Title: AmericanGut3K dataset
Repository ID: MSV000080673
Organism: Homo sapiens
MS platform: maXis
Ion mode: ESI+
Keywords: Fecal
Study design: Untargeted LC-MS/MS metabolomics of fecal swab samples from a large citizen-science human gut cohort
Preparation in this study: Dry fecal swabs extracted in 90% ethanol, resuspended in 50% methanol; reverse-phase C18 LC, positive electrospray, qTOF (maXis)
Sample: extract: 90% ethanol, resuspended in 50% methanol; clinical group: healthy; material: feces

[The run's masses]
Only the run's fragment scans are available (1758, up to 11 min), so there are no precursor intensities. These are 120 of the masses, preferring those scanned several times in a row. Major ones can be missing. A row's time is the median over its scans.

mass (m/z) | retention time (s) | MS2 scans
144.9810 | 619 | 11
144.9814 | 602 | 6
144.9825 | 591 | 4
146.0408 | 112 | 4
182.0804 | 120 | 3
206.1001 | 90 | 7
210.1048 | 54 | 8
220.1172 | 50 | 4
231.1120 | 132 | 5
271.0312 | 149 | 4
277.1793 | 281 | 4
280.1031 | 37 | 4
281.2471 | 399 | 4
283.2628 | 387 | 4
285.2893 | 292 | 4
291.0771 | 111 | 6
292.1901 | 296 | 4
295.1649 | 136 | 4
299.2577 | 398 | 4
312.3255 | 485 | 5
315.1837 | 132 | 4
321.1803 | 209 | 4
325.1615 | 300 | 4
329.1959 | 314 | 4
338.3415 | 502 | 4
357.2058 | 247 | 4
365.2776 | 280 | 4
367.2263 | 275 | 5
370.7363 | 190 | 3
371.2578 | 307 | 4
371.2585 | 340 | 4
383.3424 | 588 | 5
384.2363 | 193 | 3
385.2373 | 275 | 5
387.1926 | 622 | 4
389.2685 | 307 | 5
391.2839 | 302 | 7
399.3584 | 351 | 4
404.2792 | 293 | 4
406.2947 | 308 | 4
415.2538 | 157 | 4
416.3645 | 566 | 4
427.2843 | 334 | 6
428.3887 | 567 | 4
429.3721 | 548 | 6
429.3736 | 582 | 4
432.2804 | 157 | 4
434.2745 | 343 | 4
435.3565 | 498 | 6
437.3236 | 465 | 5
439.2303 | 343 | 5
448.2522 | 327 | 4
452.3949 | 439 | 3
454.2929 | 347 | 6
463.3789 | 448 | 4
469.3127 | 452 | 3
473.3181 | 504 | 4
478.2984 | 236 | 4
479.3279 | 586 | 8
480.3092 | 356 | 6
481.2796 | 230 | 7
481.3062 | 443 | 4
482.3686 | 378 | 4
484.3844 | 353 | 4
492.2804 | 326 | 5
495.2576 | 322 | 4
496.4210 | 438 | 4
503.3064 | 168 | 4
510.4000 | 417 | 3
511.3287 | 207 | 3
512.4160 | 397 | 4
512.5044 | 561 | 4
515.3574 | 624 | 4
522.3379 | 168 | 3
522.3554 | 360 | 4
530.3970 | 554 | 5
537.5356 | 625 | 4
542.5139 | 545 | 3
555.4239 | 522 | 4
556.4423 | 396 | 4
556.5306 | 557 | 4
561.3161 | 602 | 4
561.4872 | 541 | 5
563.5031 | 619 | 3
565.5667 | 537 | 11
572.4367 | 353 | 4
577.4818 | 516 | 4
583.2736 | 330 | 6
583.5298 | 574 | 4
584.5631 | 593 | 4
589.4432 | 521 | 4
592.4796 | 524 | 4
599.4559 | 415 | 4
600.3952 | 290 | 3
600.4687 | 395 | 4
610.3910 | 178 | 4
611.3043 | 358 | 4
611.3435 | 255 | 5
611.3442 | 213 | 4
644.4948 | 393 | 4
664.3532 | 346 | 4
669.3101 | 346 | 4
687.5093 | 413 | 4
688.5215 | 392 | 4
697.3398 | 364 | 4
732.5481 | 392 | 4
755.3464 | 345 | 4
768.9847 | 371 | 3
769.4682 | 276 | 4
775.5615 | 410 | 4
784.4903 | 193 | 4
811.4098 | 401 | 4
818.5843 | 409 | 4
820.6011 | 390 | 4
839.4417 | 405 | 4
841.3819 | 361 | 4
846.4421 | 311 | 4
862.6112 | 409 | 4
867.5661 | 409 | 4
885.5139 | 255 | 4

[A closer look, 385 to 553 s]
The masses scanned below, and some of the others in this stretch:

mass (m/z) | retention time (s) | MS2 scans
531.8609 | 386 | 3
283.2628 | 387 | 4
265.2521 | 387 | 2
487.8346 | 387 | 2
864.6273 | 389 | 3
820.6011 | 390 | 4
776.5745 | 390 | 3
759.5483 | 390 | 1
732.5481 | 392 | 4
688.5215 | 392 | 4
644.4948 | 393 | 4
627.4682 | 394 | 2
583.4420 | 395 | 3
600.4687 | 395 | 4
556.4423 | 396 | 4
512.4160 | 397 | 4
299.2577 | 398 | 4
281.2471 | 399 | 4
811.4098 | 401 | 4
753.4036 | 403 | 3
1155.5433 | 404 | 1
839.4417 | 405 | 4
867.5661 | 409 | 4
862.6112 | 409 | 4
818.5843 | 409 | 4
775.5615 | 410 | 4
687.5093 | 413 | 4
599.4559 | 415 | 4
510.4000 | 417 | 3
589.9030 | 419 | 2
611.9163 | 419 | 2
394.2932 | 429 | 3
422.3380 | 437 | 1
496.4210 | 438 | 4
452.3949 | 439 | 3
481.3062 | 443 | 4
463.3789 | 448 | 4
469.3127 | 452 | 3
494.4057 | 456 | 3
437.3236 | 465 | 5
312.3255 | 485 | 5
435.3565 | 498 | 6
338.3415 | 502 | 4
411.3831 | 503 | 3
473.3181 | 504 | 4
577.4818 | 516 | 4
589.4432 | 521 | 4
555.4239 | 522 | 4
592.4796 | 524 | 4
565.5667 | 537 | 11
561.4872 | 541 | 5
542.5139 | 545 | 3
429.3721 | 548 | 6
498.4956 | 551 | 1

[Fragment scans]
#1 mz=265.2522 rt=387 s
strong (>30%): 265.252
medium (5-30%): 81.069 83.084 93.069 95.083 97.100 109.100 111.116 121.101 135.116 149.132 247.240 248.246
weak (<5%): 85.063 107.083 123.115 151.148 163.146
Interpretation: The ion is C18H33O+. This scan alone may not settle the call. Confidence 0.98.
Peak formulas, by exact mass: 81.069 = C6H9+ | 93.069 = C7H9+ | 111.116 = C8H15+ | 121.101 = C9H13+ | 135.116 = C10H15+ | 149.132 = C11H17+ | 151.148 = C11H19+ | 247.240 = C18H31+ loss of H2O | 265.252 = C18H33O+ precursor

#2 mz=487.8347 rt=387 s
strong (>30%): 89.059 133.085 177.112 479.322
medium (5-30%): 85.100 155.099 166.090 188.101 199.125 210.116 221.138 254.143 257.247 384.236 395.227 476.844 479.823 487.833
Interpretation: By mass alone: 89.059 C4H9O2+, 85.100 C6H13+. Possible markers: 89.059 (polyethylene glycol unit).

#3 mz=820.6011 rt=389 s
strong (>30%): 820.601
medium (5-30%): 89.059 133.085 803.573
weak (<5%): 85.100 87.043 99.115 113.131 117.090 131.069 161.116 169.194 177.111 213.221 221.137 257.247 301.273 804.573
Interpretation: C40H86NO15+; most likely C40H82O15 as [M+NH4]+. No structure assigned. Confidence 0.85.
Ranked candidates for C40H82O15 [M+NH4]+: CCCCCCCCCCCCOCCOCCOCCOCCOCCOCCOCCOCCOCCOCCOCCOCCOCCOCCO 0.44 | not listed 0.56
Peak formulas, by exact mass: 85.100 = C6H13+ | 87.043 = C4H7O2+ | 89.059 = C4H9O2+ | 113.131 = C8H17+ | 117.090 = C6H13O2+ | 133.085 = C6H13O3+ | 161.116 = C8H17O3+ | 169.194 = C12H25+ | 177.111 = C8H17O4+ | 213.221 = C14H29O+ | 221.137 = C10H21O5+ | 257.247 = C16H33O2+ | 301.273 = C18H37O3+ | 803.573 = C40H83O15+ loss of NH3 | 820.601 = C40H86NO15+ precursor

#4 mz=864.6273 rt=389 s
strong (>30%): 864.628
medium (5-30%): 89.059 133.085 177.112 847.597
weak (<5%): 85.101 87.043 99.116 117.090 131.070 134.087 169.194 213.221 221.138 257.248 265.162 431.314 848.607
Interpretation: C42H90NO16+; most likely C42H86O16 as [M+NH4]+. No structure assigned. Confidence 0.75.
Peak formulas, by exact mass: 85.101 = C6H13+ | 89.059 = C4H9O2+ | 99.116 = C7H15+ | 117.090 = C6H13O2+ | 131.070 = C6H11O3+ | 133.085 = C6H13O3+ | 169.194 = C12H25+ | 177.112 = C8H17O4+ | 213.221 = C14H29O+ | 221.138 = C10H21O5+ | 257.248 = C16H33O2+ | 431.314 = C27H43O4+ | 847.597 = C42H87O16+ loss of NH3 | 864.628 = C42H90NO16+ precursor

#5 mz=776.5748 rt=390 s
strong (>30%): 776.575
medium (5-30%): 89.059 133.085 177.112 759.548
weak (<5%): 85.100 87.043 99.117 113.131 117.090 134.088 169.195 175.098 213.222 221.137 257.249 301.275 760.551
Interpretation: [M+NH4]+ of C38H78O14; a weak lead is CCCCCCCCCCCCOCCOCCOCCOCCOCCOCCOCCOCCOCCOCCOCCOCCOCCO or something close to it. Confidence 0.52. Likely class: Organooxygen compounds.
Ranked candidates for C38H78O14 [M+NH4]+: CCCCCCCCCCCCOCCOCCOCCOCCOCCOCCOCCOCCOCCOCCOCCOCCOCCO 0.37 | not listed 0.63
Peak formulas, by exact mass: 85.100 = C6H13+ | 87.043 = C4H7O2+ | 89.059 = C4H9O2+ | 99.117 = C7H15+ | 113.131 = C8H17+ | 117.090 = C6H13O2+ | 133.085 = C6H13O3+ | 169.195 = C12H25+ | 177.112 = C8H17O4+ | 213.222 = C14H29O+ | 221.137 = C10H21O5+ | 257.249 = C16H33O2+ | 301.275 = C18H37O3+ | 759.548 = C38H79O14+ loss of NH3 | 776.575 = C38H82NO14+ precursor

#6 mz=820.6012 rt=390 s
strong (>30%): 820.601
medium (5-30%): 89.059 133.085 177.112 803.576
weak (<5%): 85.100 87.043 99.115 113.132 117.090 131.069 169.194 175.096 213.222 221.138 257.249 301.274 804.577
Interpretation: C40H86NO15+; most likely C40H82O15 as [M+NH4]+. No structure assigned. Confidence 0.85.
Ranked candidates for C40H82O15 [M+NH4]+: CCCCCCCCCCCCOCCOCCOCCOCCOCCOCCOCCOCCOCCOCCOCCOCCOCCOCCO 0.44 | not listed 0.56
Peak formulas, by exact mass: 87.043 = C4H7O2+ | 89.059 = C4H9O2+ | 113.132 = C8H17+ | 117.090 = C6H13O2+ | 133.085 = C6H13O3+ | 169.194 = C12H25+ | 175.096 = C8H15O4+ | 177.112 = C8H17O4+ | 213.222 = C14H29O+ | 221.138 = C10H21O5+ | 301.274 = C18H37O3+ | 803.576 = C40H83O15+ loss of NH3 | 820.601 = C40H86NO15+ precursor

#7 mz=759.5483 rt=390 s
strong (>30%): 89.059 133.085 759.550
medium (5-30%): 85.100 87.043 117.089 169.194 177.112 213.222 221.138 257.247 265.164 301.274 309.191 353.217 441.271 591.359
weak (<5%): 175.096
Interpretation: Comes out with scan 5, and together they fit one molecule, C38H78O14, as [M+NH4]+ there and [M+H]+ here. [M+H]+ of C38H78O14; a weak lead is CCCCCCCCCCCCOCCOCCOCCOCCOCCOCCOCCOCCOCCOCCOCCOCCOCCO or something close to it. Confidence 0.51.
Ranked candidates for C38H78O14 [M+H]+: CCCCCCCCCCCCOCCOCCOCCOCCOCCOCCOCCOCCOCCOCCOCCOCCOCCO 0.38 | not listed 0.62
Peak formulas, by exact mass: 85.100 = C6H13+ | 87.043 = C4H7O2+ | 89.059 = C4H9O2+ | 133.085 = C6H13O3+ | 169.194 = C12H25+ | 175.096 = C8H15O4+ | 177.112 = C8H17O4+ | 221.138 = C10H21O5+ | 257.247 = C16H33O2+ | 265.164 = C12H25O6+ | 301.274 = C18H37O3+ | 309.191 = C14H29O7+ | 353.217 = C16H33O8+ | 441.271 = C20H41O10+ | 591.359 = C26H55O14+ | 759.550 = C38H79O14+ precursor

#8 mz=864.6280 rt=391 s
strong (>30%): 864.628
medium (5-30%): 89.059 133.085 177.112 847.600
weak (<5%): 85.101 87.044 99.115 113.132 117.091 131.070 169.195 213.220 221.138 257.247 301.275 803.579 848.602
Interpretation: C42H90NO16+; most likely C42H86O16 as [M+NH4]+. No structure assigned. Confidence 0.75.
Peak formulas, by exact mass: 85.101 = C6H13+ | 87.044 = C4H7O2+ | 89.059 = C4H9O2+ | 113.132 = C8H17+ | 117.091 = C6H13O2+ | 131.070 = C6H11O3+ | 133.085 = C6H13O3+ | 169.195 = C12H25+ | 177.112 = C8H17O4+ | 213.220 = C14H29O+ | 221.138 = C10H21O5+ | 257.247 = C16H33O2+ | 301.275 = C18H37O3+ | 847.600 = C42H87O16+ loss of NH3 | 864.628 = C42H90NO16+ precursor

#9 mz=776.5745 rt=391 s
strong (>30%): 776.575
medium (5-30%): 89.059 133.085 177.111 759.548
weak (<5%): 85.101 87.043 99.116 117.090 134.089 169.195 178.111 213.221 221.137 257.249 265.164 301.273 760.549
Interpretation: [M+NH4]+ of C38H78O14; a weak lead is CCCCCCCCCCCCOCCOCCOCCOCCOCCOCCOCCOCCOCCOCCOCCOCCOCCO or something close to it. Confidence 0.52. Likely class: Organooxygen compounds.
Ranked candidates for C38H78O14 [M+NH4]+: CCCCCCCCCCCCOCCOCCOCCOCCOCCOCCOCCOCCOCCOCCOCCOCCOCCO 0.37 | not listed 0.63
Peak formulas, by exact mass: 85.101 = C6H13+ | 89.059 = C4H9O2+ | 99.116 = C7H15+ | 117.090 = C6H13O2+ | 133.085 = C6H13O3+ | 169.195 = C12H25+ | 177.111 = C8H17O4+ | 213.221 = C14H29O+ | 221.137 = C10H21O5+ | 265.164 = C12H25O6+ | 301.273 = C18H37O3+ | 759.548 = C38H79O14+ loss of NH3 | 776.575 = C38H82NO14+ precursor

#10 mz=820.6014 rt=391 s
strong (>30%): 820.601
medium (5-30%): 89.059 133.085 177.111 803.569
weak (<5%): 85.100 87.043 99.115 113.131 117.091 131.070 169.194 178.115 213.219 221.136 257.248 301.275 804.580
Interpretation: C40H86NO15+; most likely C40H82O15 as [M+NH4]+. No structure assigned. Confidence 0.85. Likely class: Organooxygen compounds.
Ranked candidates for C40H82O15 [M+NH4]+: CCCCCCCCCCCCOCCOCCOCCOCCOCCOCCOCCOCCOCCOCCOCCOCCOCCOCCO 0.44 | not listed 0.56
Peak formulas, by exact mass: 85.100 = C6H13+ | 87.043 = C4H7O2+ | 89.059 = C4H9O2+ | 117.091 = C6H13O2+ | 131.070 = C6H11O3+ | 133.085 = C6H13O3+ | 169.194 = C12H25+ | 177.111 = C8H17O4+ | 257.248 = C16H33O2+ | 301.275 = C18H37O3+ | 803.569 = C40H83O15+ loss of NH3 | 820.601 = C40H86NO15+ precursor

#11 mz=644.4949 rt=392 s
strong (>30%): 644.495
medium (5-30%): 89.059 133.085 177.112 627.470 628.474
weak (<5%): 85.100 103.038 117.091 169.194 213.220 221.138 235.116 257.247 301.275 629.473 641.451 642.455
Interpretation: [M+NH4]+ of C32H66O11; a weak lead is CCCCCCCCCCCCOCCOCCOCCOCCOCCOCCOCCOCCOCCOCCO or something close to it. Confidence 0.51.
Peak formulas, by exact mass: 85.100 = C6H13+ | 89.059 = C4H9O2+ | 117.091 = C6H13O2+ | 133.085 = C6H13O3+ | 169.194 = C12H25+ | 177.112 = C8H17O4+ | 213.220 = C14H29O+ | 221.138 = C10H21O5+ | 235.116 = C10H19O6+ | 257.247 = C16H33O2+ | 301.275 = C18H37O3+ | 627.470 = C32H67O11+ loss of NH3 | 644.495 = C32H70NO11+ precursor

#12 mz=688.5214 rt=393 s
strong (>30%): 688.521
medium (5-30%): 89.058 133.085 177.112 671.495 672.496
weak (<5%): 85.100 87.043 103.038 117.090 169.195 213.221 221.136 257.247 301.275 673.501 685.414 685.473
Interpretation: C34H74NO12+; most likely C34H70O12 as [M+NH4]+. No structure assigned. Confidence 0.87. Likely class: Organooxygen compounds.
Ranked candidates for C34H70O12 [M+NH4]+: CCCCCCCCCCCCOCCOCCOCCOCCOCCOCCOCCOCCOCCOCCOCCO 0.48 | not listed 0.52
Peak formulas, by exact mass: 85.100 = C6H13+ | 87.043 = C4H7O2+ | 103.038 = C4H7O3+ | 117.090 = C6H13O2+ | 133.085 = C6H13O3+ | 169.195 = C12H25+ | 177.112 = C8H17O4+ | 213.221 = C14H29O+ | 221.136 = C10H21O5+ | 257.247 = C16H33O2+ | 301.275 = C21H35N+• | 671.495 = C34H71O12+ loss of NH3 | 688.521 = C34H74NO12+ precursor

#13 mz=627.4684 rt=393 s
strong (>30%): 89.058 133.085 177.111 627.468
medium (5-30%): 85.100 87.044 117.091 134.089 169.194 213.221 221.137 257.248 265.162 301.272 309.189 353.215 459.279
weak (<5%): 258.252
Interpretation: Elutes with scan 11, and the two masses fit one molecule, C32H66O11, as [M+NH4]+ there and [M+H]+ here. So this ion is probably C32H67O11+.
Ranked candidates for C32H66O11 [M+H]+: CCCCCCCCCCCCOCCOCCOCCOCCOCCOCCOCCOCCOCCOCCO 0.46 | not listed 0.54
Peak formulas, by exact mass: 85.100 = C6H13+ | 87.044 = C4H7O2+ | 117.091 = C6H13O2+ | 169.194 = C12H25+ | 177.111 = C8H17O4+ | 213.221 = C14H29O+ | 221.137 = C10H21O5+ | 257.248 = C16H33O2+ | 301.272 = C18H37O3+ | 309.189 = C14H29O7+ | 353.215 = C16H33O8+ | 459.279 = C20H43O11+ | 627.468 = C32H67O11+ precursor

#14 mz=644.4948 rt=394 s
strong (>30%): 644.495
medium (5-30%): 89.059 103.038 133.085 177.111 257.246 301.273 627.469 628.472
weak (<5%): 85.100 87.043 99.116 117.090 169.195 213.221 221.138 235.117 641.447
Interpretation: [M+NH4]+ of C32H66O11; a weak lead is CCCCCCCCCCCCOCCOCCOCCOCCOCCOCCOCCOCCOCCOCCO or something close to it. Confidence 0.50. Likely class: Organooxygen compounds.
Peak formulas, by exact mass: 87.043 = C4H7O2+ | 89.059 = C4H9O2+ | 99.116 = C7H15+ | 103.038 = C4H7O3+ | 117.090 = C6H13O2+ | 133.085 = C6H13O3+ | 169.195 = C12H25+ | 177.111 = C8H17O4+ | 213.221 = C14H29O+ | 221.138 = C10H21O5+ | 235.117 = C10H19O6+ | 257.246 = C16H33O2+ | 301.273 = C18H37O3+ | 627.469 = C32H67O11+ loss of NH3 | 644.495 = C32H70NO11+ precursor

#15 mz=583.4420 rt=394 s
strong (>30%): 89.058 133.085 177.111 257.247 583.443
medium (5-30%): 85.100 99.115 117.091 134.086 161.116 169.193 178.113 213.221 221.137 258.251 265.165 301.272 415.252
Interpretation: The ion is C30H63O10+. Confidence 1.00. Likely class: Organooxygen compounds.
Peak formulas, by exact mass: 117.091 = C6H13O2+ | 133.085 = C6H13O3+ | 161.116 = C8H17O3+ | 177.111 = C8H17O4+ | 213.221 = C14H29O+ | 221.137 = C10H21O5+ | 257.247 = C16H33O2+ | 265.165 = C12H25O6+ | 301.272 = C18H37O3+ | 415.252 = C18H39O10+ | 583.443 = C30H63O10+ precursor

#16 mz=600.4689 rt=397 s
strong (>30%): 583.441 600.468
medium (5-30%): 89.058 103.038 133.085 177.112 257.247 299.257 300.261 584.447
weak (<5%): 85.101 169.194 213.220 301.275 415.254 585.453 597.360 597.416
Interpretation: Likely Polidocanol, CCCCCCCCCCCCOCCOCCOCCOCCOCCOCCOCCOCCOCCO or a close isomer (C30H62O10, [M+NH4]+). Confidence 0.73. Likely class: Organooxygen compounds.
Peak formulas, by exact mass: 85.101 = C6H13+ | 103.038 = C4H7O3+ | 133.085 = C6H13O3+ | 169.194 = C12H25+ | 177.112 = C8H17O4+ | 213.220 = C14H29O+ | 257.247 = C16H33O2+ | 299.257 = C18H35O3+ | 301.275 = C21H35N+• | 415.254 = C18H39O10+ | 583.441 = C30H63O10+ loss of NH3 | 600.468 = C30H66NO10+ precursor

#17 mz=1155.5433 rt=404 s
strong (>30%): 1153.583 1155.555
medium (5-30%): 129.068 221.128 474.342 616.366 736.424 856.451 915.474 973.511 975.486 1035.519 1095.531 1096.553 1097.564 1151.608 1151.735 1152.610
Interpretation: Not annotated.

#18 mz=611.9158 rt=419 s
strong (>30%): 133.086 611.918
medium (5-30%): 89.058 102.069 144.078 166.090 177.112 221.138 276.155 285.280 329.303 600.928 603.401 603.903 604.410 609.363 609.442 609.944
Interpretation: By mass alone: 133.086 C6H13O3+. Possible markers: 133.086 (polyethylene glycol unit).

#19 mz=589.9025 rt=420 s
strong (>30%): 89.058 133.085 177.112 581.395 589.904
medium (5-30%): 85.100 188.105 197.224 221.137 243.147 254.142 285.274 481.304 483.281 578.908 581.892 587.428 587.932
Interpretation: By mass alone: 85.100 C6H13+.

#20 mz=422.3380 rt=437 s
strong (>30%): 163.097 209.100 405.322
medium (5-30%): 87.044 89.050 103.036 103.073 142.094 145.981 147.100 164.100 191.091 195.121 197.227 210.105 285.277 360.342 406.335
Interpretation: By mass alone: 87.044 C4H7O2+.

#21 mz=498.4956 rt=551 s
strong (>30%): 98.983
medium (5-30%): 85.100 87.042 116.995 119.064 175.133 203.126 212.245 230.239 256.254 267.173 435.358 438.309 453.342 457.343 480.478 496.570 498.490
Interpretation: Unknown.

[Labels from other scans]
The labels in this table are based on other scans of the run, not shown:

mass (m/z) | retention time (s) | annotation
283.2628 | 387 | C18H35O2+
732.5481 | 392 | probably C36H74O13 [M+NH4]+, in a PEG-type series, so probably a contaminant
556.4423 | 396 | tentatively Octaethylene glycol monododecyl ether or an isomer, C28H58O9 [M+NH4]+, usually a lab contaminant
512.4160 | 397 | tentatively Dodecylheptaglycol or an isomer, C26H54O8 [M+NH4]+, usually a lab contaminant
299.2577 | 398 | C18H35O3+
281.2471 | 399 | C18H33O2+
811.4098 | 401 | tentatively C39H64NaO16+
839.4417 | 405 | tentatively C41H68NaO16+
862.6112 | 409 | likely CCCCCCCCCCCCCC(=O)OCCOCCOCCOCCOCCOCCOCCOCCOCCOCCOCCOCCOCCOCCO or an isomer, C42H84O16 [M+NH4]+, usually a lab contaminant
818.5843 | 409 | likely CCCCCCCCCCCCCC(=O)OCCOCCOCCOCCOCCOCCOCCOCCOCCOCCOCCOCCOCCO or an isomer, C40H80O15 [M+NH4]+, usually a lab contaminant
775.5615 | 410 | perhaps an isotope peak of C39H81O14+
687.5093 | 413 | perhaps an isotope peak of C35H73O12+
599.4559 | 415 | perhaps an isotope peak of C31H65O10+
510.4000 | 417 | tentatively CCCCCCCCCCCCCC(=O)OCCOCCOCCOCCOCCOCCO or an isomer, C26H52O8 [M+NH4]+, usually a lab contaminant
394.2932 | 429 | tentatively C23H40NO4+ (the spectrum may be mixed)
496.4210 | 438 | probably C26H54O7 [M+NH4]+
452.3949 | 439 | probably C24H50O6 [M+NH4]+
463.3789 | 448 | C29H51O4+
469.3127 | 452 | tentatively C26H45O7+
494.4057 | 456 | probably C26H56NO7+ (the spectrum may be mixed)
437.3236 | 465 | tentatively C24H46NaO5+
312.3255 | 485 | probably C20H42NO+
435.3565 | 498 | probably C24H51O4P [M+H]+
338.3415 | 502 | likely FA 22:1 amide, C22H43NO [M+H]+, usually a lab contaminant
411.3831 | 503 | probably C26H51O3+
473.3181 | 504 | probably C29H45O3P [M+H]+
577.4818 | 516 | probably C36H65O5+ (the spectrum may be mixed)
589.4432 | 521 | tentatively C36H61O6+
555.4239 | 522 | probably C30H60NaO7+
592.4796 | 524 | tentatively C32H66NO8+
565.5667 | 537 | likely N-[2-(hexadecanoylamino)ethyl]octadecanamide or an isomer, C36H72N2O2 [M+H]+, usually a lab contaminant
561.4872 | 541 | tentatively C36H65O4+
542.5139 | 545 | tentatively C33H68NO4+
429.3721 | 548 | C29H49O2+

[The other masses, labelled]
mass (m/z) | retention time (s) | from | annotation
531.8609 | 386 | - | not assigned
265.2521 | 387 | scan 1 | probably C18H33O+
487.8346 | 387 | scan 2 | not assigned
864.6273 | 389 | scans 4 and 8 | probably C42H86O16 [M+NH4]+, in a PEG-type series, so probably a contaminant
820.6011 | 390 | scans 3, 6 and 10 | probably C40H82O15 [M+NH4]+, in a PEG-type series, so probably a contaminant
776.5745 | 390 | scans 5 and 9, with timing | probably [M+NH4]+ of the molecule that gives 759.5483 (C38H78O14), usually a lab contaminant
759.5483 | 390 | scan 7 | tentatively CCCCCCCCCCCCOCCOCCOCCOCCOCCOCCOCCOCCOCCOCCOCCOCCOCCO or an isomer, C38H78O14 [M+H]+, usually a lab contaminant
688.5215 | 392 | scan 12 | probably C34H70O12 [M+NH4]+, in a PEG-type series, so probably a contaminant
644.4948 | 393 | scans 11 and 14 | tentatively CCCCCCCCCCCCOCCOCCOCCOCCOCCOCCOCCOCCOCCOCCO or an isomer, C32H66O11 [M+NH4]+, usually a lab contaminant
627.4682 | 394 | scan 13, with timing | probably [M+H]+ of the molecule that gives 644.4948 (tentatively CCCCCCCCCCCCOCCOCCOCCOCCOCCOCCOCCOCCOCCOCCO or an isomer), usually a lab contaminant
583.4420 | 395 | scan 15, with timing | probably [M+H]+ of the molecule that gives 600.4687 (likely Polidocanol or an isomer), usually a lab contaminant
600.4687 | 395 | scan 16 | likely Polidocanol or an isomer, C30H62O10 [M+NH4]+, usually a lab contaminant
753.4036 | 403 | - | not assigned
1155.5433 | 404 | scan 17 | not assigned
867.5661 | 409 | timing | probably [M+Na]+ of the molecule that gives 862.6112 (C42H84O16), usually a lab contaminant
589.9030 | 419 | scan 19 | not assigned
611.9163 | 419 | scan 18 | not assigned
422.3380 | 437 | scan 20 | not assigned
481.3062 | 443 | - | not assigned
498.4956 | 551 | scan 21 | not assigned

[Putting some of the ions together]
- At 390 s, 2 masses probably come from one molecule, tentatively CCCCCCCCCCCCOCCOCCOCCOCCOCCOCCOCCOCCOCCOCCOCCOCCOCCO or an isomer (C38H78O14), usually a lab contaminant: 759.5483 [M+H]+ and 776.5745 [M+NH4]+.
- At 393 s, 2 masses probably come from one molecule, tentatively CCCCCCCCCCCCOCCOCCOCCOCCOCCOCCOCCOCCOCCOCCO or an isomer (C32H66O11), usually a lab contaminant: 644.4948 [M+NH4]+ and 627.4682 [M+H]+.
- At 395 s, 2 masses probably come from one molecule, likely Polidocanol or an isomer (C30H62O10), usually a lab contaminant: 600.4687 [M+NH4]+ and 583.4420 [M+H]+.
- At 409 s, 2 masses probably come from one molecule, likely CCCCCCCCCCCCCC(=O)OCCOCCOCCOCCOCCOCCOCCOCCOCCOCCOCCOCCOCCOCCO or an isomer (C42H84O16), usually a lab contaminant: 862.6112 [M+NH4]+ and 867.5661 [M+Na]+.